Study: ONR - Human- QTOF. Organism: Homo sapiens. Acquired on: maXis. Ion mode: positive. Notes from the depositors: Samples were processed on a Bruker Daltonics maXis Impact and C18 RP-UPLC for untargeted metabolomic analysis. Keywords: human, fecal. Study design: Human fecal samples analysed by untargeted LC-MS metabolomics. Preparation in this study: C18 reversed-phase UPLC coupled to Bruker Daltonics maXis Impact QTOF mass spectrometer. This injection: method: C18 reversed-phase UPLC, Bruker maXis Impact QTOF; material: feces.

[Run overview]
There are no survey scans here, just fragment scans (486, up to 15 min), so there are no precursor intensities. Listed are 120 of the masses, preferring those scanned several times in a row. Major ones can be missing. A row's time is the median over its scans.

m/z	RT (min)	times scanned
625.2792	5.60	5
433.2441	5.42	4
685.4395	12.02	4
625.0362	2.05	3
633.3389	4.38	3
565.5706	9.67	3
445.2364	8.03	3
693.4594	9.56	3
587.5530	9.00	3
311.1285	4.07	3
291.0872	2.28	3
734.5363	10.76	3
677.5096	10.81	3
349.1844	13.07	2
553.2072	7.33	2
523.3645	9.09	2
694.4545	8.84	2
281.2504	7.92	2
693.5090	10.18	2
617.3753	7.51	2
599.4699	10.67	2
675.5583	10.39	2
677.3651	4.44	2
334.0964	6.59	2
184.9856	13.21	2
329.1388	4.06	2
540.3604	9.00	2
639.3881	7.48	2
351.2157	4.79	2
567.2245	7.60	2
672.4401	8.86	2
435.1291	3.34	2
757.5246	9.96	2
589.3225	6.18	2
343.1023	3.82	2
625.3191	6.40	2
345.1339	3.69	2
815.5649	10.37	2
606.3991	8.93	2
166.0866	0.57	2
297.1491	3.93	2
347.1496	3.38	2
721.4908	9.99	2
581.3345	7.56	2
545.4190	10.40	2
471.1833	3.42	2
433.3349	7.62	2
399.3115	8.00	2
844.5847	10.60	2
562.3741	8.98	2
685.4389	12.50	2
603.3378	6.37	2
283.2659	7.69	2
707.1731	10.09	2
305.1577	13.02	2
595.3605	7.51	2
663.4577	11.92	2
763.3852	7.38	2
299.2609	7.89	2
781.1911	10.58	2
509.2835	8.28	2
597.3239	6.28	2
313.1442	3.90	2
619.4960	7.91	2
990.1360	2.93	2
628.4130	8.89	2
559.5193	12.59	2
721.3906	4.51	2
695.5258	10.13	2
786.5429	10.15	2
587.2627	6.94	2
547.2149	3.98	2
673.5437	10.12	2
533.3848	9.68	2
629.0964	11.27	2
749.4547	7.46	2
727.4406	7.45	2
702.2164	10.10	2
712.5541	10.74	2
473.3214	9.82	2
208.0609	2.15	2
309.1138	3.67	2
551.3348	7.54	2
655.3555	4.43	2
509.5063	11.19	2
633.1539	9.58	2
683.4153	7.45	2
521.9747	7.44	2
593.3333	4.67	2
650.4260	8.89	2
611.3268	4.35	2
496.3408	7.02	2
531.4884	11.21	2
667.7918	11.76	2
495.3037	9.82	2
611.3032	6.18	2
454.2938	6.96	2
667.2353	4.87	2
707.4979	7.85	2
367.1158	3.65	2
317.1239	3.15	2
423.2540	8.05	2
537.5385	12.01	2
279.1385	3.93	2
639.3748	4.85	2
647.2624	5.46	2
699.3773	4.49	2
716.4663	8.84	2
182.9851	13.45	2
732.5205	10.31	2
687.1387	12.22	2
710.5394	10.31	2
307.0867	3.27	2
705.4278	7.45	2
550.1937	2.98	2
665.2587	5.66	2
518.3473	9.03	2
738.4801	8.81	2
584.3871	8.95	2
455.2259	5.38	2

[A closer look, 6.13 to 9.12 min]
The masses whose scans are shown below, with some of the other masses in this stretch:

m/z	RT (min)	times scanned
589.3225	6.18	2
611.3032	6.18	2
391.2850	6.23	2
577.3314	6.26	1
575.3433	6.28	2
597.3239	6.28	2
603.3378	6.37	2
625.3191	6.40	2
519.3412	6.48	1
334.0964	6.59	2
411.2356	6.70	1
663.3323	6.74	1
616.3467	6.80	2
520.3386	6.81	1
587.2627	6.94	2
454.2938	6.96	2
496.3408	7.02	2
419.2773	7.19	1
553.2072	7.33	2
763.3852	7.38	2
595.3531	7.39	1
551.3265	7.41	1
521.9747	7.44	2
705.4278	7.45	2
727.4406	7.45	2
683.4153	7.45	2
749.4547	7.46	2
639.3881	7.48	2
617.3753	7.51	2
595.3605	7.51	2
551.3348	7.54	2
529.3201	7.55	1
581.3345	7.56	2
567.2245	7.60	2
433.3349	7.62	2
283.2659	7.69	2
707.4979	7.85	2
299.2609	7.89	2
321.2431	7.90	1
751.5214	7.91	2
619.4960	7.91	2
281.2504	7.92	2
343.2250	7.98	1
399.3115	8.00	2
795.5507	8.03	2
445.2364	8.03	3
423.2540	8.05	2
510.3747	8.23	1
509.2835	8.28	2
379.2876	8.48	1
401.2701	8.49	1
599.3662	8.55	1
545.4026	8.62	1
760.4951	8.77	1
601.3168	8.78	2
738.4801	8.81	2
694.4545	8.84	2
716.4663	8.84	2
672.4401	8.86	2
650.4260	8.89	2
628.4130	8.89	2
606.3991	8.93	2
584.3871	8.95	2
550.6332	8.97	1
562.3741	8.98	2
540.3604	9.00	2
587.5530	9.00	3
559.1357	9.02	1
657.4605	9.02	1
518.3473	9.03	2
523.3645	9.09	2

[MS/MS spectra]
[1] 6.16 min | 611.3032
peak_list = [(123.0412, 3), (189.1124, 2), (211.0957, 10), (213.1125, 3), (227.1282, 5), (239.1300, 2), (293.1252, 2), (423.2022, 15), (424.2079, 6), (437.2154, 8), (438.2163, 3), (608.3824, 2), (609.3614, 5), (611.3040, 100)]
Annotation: Tentative composition C29H48NaO12+.
Peak formulas, by exact mass: m/z 123.0412 C5H8NaO2+; m/z 189.1124 C9H17O4+; m/z 213.1125 C11H17O4+; m/z 227.1282 C12H19O4+; m/z 423.2022 C22H31O8+; m/z 437.2154 C21H34NaO8+; m/z 611.3040 C29H48NaO12+ (precursor)

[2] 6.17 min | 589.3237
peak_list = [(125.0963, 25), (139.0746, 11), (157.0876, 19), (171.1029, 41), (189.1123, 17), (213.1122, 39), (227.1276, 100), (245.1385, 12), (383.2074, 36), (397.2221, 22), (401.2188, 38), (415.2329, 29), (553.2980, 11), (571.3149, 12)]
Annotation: Tentative composition C29H49O12+.
Peak formulas, by exact mass: m/z 125.0963 C8H13O+; m/z 139.0746 C8H11O2+; m/z 189.1123 C9H17O4+; m/z 213.1122 C11H17O4+; m/z 227.1276 C12H19O4+; m/z 245.1385 C12H21O5+; m/z 383.2074 C20H31O7+; m/z 397.2221 C21H33O7+; m/z 401.2188 C20H33O8+; m/z 415.2329 C21H35O8+

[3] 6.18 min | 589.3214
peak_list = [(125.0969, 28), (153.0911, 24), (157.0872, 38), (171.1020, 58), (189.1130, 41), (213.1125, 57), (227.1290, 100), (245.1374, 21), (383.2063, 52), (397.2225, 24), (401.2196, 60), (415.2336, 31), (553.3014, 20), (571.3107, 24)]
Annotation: Tentative composition C29H49O12+.
Peak formulas, by exact mass: m/z 125.0969 C8H13O+; m/z 153.0911 C9H13O2+; m/z 157.0872 C8H13O3+; m/z 171.1020 C9H15O3+; m/z 189.1130 C9H17O4+; m/z 213.1125 C11H17O4+; m/z 227.1290 C12H19O4+; m/z 383.2063 C20H31O7+; m/z 397.2225 C21H33O7+; m/z 415.2336 C21H35O8+; m/z 553.3014 C29H45O10+; m/z 571.3107 C29H47O11+

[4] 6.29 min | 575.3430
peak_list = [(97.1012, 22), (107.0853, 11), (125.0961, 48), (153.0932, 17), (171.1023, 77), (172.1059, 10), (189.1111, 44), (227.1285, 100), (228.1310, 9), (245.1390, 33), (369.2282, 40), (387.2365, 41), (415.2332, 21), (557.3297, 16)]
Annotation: Tentative composition C29H51O11+.
Peak formulas, by exact mass: m/z 97.1012 C7H13+; m/z 107.0853 C8H11+; m/z 125.0961 C8H13O+; m/z 171.1023 C9H15O3+; m/z 227.1285 C12H19O4+; m/z 245.1390 C12H21O5+; m/z 369.2282 C20H33O6+; m/z 415.2332 C21H35O8+

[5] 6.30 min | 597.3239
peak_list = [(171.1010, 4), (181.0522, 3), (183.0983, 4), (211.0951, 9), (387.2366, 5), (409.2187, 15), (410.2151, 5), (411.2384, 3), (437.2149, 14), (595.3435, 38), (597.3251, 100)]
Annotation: Composition C29H50NaO11+; not identified further. Likely class: Glycerolipids.
Peak formulas, by exact mass: m/z 171.1010 C9H15O3+; m/z 211.0951 C9H16NaO4+; m/z 409.2187 C20H34NaO7+; m/z 411.2384 C22H35O7+; m/z 437.2149 C21H34NaO8+; m/z 597.3251 C29H50NaO11+ (precursor)

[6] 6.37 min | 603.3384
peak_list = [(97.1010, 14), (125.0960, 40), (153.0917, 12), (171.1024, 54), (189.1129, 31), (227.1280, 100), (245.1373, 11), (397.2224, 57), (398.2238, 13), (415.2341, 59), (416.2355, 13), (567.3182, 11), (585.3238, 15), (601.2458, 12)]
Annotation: Tentative composition C30H51O12+.
Peak formulas, by exact mass: m/z 97.1010 C7H13+; m/z 125.0960 C8H13O+; m/z 153.0917 C9H13O2+; m/z 171.1024 C9H15O3+; m/z 189.1129 C9H17O4+; m/z 227.1280 C12H19O4+; m/z 397.2224 C21H33O7+; m/z 415.2341 C21H35O8+; m/z 567.3182 C30H47O10+

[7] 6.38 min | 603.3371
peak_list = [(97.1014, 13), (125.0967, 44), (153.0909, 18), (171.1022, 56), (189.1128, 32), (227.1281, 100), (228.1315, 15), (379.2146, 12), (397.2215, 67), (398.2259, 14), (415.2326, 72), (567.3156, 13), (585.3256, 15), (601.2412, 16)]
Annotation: Tentative composition C30H51O12+.
Peak formulas, by exact mass: m/z 97.1014 C7H13+; m/z 125.0967 C8H13O+; m/z 153.0909 C9H13O2+; m/z 171.1022 C9H15O3+; m/z 189.1128 C9H17O4+; m/z 227.1281 C12H19O4+; m/z 397.2215 C21H33O7+; m/z 415.2326 C21H35O8+; m/z 567.3156 C30H47O10+; m/z 585.3256 C30H49O11+

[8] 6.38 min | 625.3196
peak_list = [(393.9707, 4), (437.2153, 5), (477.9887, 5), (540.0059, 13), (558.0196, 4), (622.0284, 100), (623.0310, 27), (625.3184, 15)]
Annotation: Tentative composition C30H50NaO12+. This scan alone may not settle the call. Much of the strong signal is not assigned to this ion.

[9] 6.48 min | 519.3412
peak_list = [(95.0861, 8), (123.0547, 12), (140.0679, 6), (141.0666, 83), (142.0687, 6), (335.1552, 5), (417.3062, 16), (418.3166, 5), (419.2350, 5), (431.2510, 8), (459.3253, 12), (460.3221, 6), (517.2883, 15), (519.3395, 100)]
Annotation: Low-mass fragments fit 141.0666 C6H9N2O2+, 95.0861 C7H11+.

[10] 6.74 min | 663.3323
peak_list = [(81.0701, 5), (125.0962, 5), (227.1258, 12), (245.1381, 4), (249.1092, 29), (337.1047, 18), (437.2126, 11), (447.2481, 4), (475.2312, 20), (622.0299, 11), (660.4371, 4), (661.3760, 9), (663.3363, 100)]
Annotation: Tentative composition C33H52NaO12+.
Peak formulas, by exact mass: m/z 81.0701 C6H9+; m/z 125.0962 C8H13O+; m/z 227.1258 C10H20NaO4+; m/z 245.1381 C12H21O5+; m/z 249.1092 C12H18NaO4+; m/z 475.2312 C24H36NaO8+; m/z 663.3363 C33H52NaO12+ (precursor)

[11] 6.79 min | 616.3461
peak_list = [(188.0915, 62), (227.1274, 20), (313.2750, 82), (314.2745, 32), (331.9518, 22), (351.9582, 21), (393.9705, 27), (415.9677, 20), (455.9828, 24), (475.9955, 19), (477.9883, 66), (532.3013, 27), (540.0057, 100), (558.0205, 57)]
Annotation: Ion C27H55NO12P+, likely [M+H]+ of C27H54NO12P; structure open. Much of the strong signal is not assigned to this ion.

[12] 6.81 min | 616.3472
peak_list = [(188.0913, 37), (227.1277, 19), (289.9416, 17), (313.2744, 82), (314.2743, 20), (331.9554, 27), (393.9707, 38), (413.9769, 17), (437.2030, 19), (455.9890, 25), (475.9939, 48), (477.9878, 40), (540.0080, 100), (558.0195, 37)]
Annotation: Ion C27H55NO12P+, likely [M+H]+ of C27H54NO12P; structure open. Much of the strong signal is not assigned to this ion.

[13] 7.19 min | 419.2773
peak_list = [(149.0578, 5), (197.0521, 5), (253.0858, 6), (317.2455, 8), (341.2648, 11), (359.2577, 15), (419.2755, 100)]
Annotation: Tentative composition C23H40NaO5+.
Peak formulas, by exact mass: m/z 149.0578 C7H10NaO2+; m/z 317.2455 C19H34NaO2+; m/z 419.2755 C23H40NaO5+ (precursor)

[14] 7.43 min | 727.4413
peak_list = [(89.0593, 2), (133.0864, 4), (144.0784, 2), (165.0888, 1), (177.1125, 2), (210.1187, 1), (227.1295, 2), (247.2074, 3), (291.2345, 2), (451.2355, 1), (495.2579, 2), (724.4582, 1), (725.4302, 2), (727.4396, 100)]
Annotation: Low-mass fragments fit 133.0864 C6H13O3+, 89.0593 C4H9O2+. Commonly read as 133.0864 (polyethylene glycol unit), 89.0593 (polyethylene glycol unit), though other structures fit.

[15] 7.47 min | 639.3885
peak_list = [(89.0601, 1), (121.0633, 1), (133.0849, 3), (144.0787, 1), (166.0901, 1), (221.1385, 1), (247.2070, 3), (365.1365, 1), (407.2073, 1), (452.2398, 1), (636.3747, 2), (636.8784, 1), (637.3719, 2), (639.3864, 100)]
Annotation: Low-mass fragments fit 89.0601 C4H9O2+. Commonly read as 89.0601 (polyethylene glycol unit), though other structures fit.

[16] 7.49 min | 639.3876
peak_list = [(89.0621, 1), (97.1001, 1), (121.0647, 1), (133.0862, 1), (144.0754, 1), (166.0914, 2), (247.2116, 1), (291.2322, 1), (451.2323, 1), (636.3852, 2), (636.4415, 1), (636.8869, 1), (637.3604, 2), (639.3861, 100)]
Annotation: Tentative composition C36H56NaO8+.

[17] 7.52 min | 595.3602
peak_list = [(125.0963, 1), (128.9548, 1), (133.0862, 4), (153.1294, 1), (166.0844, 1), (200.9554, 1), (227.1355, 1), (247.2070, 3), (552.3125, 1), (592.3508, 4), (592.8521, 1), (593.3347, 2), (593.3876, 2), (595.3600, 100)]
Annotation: Low-mass fragments fit 133.0862 C6H13O3+, 125.0963 C8H13O+. Commonly read as 133.0862 (polyethylene glycol unit), though other structures fit.

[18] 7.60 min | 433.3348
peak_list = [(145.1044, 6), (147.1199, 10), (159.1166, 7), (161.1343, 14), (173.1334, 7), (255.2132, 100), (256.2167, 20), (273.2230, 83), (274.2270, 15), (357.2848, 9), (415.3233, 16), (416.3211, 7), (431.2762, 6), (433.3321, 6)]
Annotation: Mass differences fit H2O to 415.3233. Low-mass fragments fit 173.1334 C13H17+, 159.1166 C12H15+.

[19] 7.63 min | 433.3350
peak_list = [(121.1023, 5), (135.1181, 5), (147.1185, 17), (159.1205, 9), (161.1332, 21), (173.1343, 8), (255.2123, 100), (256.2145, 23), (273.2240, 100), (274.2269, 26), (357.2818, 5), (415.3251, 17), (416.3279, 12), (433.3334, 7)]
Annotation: Mass differences fit H2O to 415.3251. Low-mass fragments fit 161.1332 C12H17+.

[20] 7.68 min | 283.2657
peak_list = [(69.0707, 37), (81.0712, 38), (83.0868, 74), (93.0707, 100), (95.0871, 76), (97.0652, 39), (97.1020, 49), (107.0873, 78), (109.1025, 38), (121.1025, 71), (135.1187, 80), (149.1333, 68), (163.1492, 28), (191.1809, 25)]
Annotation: Low-mass fragments fit 97.1020 C7H13+, 69.0707 C5H9+.

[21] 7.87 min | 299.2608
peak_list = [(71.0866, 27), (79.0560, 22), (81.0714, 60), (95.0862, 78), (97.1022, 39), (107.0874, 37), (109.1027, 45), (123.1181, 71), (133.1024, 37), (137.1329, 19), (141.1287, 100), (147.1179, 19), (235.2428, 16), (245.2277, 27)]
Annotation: Low-mass fragments fit 95.0862 C7H11+.

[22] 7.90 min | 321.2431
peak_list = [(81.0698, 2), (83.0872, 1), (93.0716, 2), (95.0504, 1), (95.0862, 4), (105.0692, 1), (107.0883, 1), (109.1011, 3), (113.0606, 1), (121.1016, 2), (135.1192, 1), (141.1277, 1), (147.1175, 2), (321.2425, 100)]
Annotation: Composition C20H33O3+; not identified further.

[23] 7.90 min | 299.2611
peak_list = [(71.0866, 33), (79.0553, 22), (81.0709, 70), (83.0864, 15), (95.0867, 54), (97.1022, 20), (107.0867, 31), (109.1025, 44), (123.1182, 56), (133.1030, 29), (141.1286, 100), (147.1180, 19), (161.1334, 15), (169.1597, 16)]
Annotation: Low-mass fragments fit 83.0864 C6H11+.

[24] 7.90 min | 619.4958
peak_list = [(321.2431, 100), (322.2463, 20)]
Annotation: Tentative composition C36H68NaO6+.
Peak formulas, by exact mass: m/z 321.2431 C20H33O3+

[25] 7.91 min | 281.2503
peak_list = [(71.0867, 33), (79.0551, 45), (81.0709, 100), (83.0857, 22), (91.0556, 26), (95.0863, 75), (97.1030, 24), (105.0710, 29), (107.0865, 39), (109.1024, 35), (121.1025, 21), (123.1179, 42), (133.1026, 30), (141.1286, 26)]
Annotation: Low-mass fragments fit 79.0551 C6H7+.

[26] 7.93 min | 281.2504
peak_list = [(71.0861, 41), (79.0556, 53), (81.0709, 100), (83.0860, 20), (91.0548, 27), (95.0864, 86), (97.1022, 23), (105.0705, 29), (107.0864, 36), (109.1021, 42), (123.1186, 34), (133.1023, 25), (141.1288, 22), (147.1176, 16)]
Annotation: Low-mass fragments fit 71.0861 C5H11+.

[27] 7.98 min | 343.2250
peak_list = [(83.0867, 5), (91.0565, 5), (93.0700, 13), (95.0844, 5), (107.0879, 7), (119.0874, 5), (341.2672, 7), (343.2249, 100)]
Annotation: Composition C20H32NaO3+; not identified further. Another ion of the same compound would help confirm this.

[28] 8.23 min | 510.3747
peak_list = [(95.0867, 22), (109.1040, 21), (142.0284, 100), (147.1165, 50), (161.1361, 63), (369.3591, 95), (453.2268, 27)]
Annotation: Likely CC(C)CCCC(C)C1CCC2C3CC=C4CC(OP(=O)(O)OCCN)CCC4(C)C3CCC12C or a close isomer (C29H52NO4P, [M+H]+).

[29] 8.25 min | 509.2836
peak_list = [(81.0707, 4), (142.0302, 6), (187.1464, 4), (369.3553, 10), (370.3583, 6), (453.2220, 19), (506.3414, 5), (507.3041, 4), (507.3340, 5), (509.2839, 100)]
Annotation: Mass differences fit C4H8 to 453.2220. Low-mass fragments fit 81.0707 C6H9+.

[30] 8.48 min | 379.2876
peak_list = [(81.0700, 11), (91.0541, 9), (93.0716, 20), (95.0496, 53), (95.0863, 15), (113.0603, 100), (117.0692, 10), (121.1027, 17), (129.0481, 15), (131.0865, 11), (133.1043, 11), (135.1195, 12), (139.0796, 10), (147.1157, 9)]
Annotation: Low-mass fragments fit 113.0603 C6H9O2+, 95.0863 C7H11+, 95.0496 C6H7O+, 91.0541 C7H7+, 81.0700 C6H9+. Formula candidates: C20H43O4S+ 0.09.

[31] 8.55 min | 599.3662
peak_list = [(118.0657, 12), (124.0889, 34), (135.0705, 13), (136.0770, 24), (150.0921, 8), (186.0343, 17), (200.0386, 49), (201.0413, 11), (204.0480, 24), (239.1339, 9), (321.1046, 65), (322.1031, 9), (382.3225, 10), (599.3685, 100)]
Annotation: Low-mass fragments fit 150.0921 C9H12NO+, 118.0657 C8H8N+.

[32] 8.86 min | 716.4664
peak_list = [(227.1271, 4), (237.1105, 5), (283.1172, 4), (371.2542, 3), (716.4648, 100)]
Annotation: Tentative composition C34H70NO12S+. This scan alone may not settle the call.

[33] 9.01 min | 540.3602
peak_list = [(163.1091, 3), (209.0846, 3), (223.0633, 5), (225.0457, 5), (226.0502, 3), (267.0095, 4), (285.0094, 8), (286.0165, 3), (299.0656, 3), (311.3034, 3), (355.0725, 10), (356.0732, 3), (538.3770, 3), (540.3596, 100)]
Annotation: Tentative composition C26H54NO8S+. This scan alone may not settle the call.

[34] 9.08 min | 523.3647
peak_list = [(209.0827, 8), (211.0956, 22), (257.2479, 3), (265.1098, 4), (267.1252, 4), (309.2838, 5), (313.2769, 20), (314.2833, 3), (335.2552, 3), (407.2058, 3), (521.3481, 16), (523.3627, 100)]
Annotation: Tentative composition C30H51O7+. Another ion of the same compound would help confirm this.

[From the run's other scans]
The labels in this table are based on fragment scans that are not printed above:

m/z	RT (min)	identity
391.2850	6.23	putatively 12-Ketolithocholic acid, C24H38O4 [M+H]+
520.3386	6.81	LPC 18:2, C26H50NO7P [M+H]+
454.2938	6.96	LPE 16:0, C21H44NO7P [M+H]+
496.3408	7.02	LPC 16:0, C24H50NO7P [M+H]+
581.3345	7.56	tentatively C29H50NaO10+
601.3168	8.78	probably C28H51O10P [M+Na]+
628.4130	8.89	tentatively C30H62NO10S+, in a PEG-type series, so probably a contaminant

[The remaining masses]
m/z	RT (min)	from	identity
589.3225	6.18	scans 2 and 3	tentatively C29H49O12+
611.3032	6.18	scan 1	tentatively C29H48NaO12+
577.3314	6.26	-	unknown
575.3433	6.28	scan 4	tentatively C29H51O11+
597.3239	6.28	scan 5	C29H50NaO11+
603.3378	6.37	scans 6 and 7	tentatively C30H51O12+
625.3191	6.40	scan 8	tentatively C30H50NaO12+ (the spectrum may be mixed)
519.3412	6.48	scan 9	unknown
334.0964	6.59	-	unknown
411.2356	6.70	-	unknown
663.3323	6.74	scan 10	tentatively C33H52NaO12+
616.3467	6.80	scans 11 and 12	probably C27H54NO12P [M+H]+ (the spectrum may be mixed)
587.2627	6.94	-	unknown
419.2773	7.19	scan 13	tentatively C23H40NaO5+
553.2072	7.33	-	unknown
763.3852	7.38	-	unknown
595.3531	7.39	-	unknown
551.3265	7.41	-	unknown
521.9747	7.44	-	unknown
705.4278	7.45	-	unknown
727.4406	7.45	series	likely an ethoxylated polymer, one of a series with steps of C2H4O
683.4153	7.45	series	likely an ethoxylated polymer, one of a series with steps of C2H4O
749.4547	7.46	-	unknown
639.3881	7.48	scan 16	tentatively C36H56NaO8+, in a PEG-type series, so probably a contaminant
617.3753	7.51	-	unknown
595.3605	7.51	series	likely an ethoxylated polymer, one of a series with steps of C2H4O
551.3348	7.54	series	likely an ethoxylated polymer, one of a series with steps of C2H4O
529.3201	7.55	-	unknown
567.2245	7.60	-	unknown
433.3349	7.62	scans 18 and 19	unknown
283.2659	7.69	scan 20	unknown
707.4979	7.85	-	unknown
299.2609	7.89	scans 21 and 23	unknown
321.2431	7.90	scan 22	probably C20H33O3+
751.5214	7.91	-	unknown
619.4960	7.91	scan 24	tentatively C36H68NaO6+
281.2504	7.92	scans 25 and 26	unknown
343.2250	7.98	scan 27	probably C20H32NaO3+
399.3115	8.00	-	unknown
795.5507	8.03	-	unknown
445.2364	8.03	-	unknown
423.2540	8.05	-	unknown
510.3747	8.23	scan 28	likely CC(C)CCCC(C)C1CCC2C3CC=C4CC(OP(=O)(O)OCCN)CCC4(C)C3CCC12C or an isomer, C29H52NO4P [M+H]+
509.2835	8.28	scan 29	unknown
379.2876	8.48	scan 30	unknown
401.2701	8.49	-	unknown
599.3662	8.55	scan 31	unknown
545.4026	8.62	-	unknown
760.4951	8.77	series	likely an ethoxylated polymer, one of a series with steps of C2H4O
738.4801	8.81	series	likely an ethoxylated polymer, one of a series with steps of C2H4O
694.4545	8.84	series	likely an ethoxylated polymer, one of a series with steps of C2H4O
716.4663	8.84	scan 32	tentatively C34H70NO12S+, in a PEG-type series, so probably a contaminant
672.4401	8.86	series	likely an ethoxylated polymer, one of a series with steps of C2H4O
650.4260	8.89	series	likely an ethoxylated polymer, one of a series with steps of C2H4O
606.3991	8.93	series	likely an ethoxylated polymer, one of a series with steps of C2H4O
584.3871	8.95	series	likely an ethoxylated polymer, one of a series with steps of C2H4O
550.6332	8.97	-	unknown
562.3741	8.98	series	likely an ethoxylated polymer, one of a series with steps of C2H4O
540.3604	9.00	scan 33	tentatively C26H54NO8S+, in a PEG-type series, so probably a contaminant
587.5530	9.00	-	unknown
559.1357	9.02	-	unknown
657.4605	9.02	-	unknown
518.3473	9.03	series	likely an ethoxylated polymer, one of a series with steps of C2H4O
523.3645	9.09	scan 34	tentatively C30H51O7+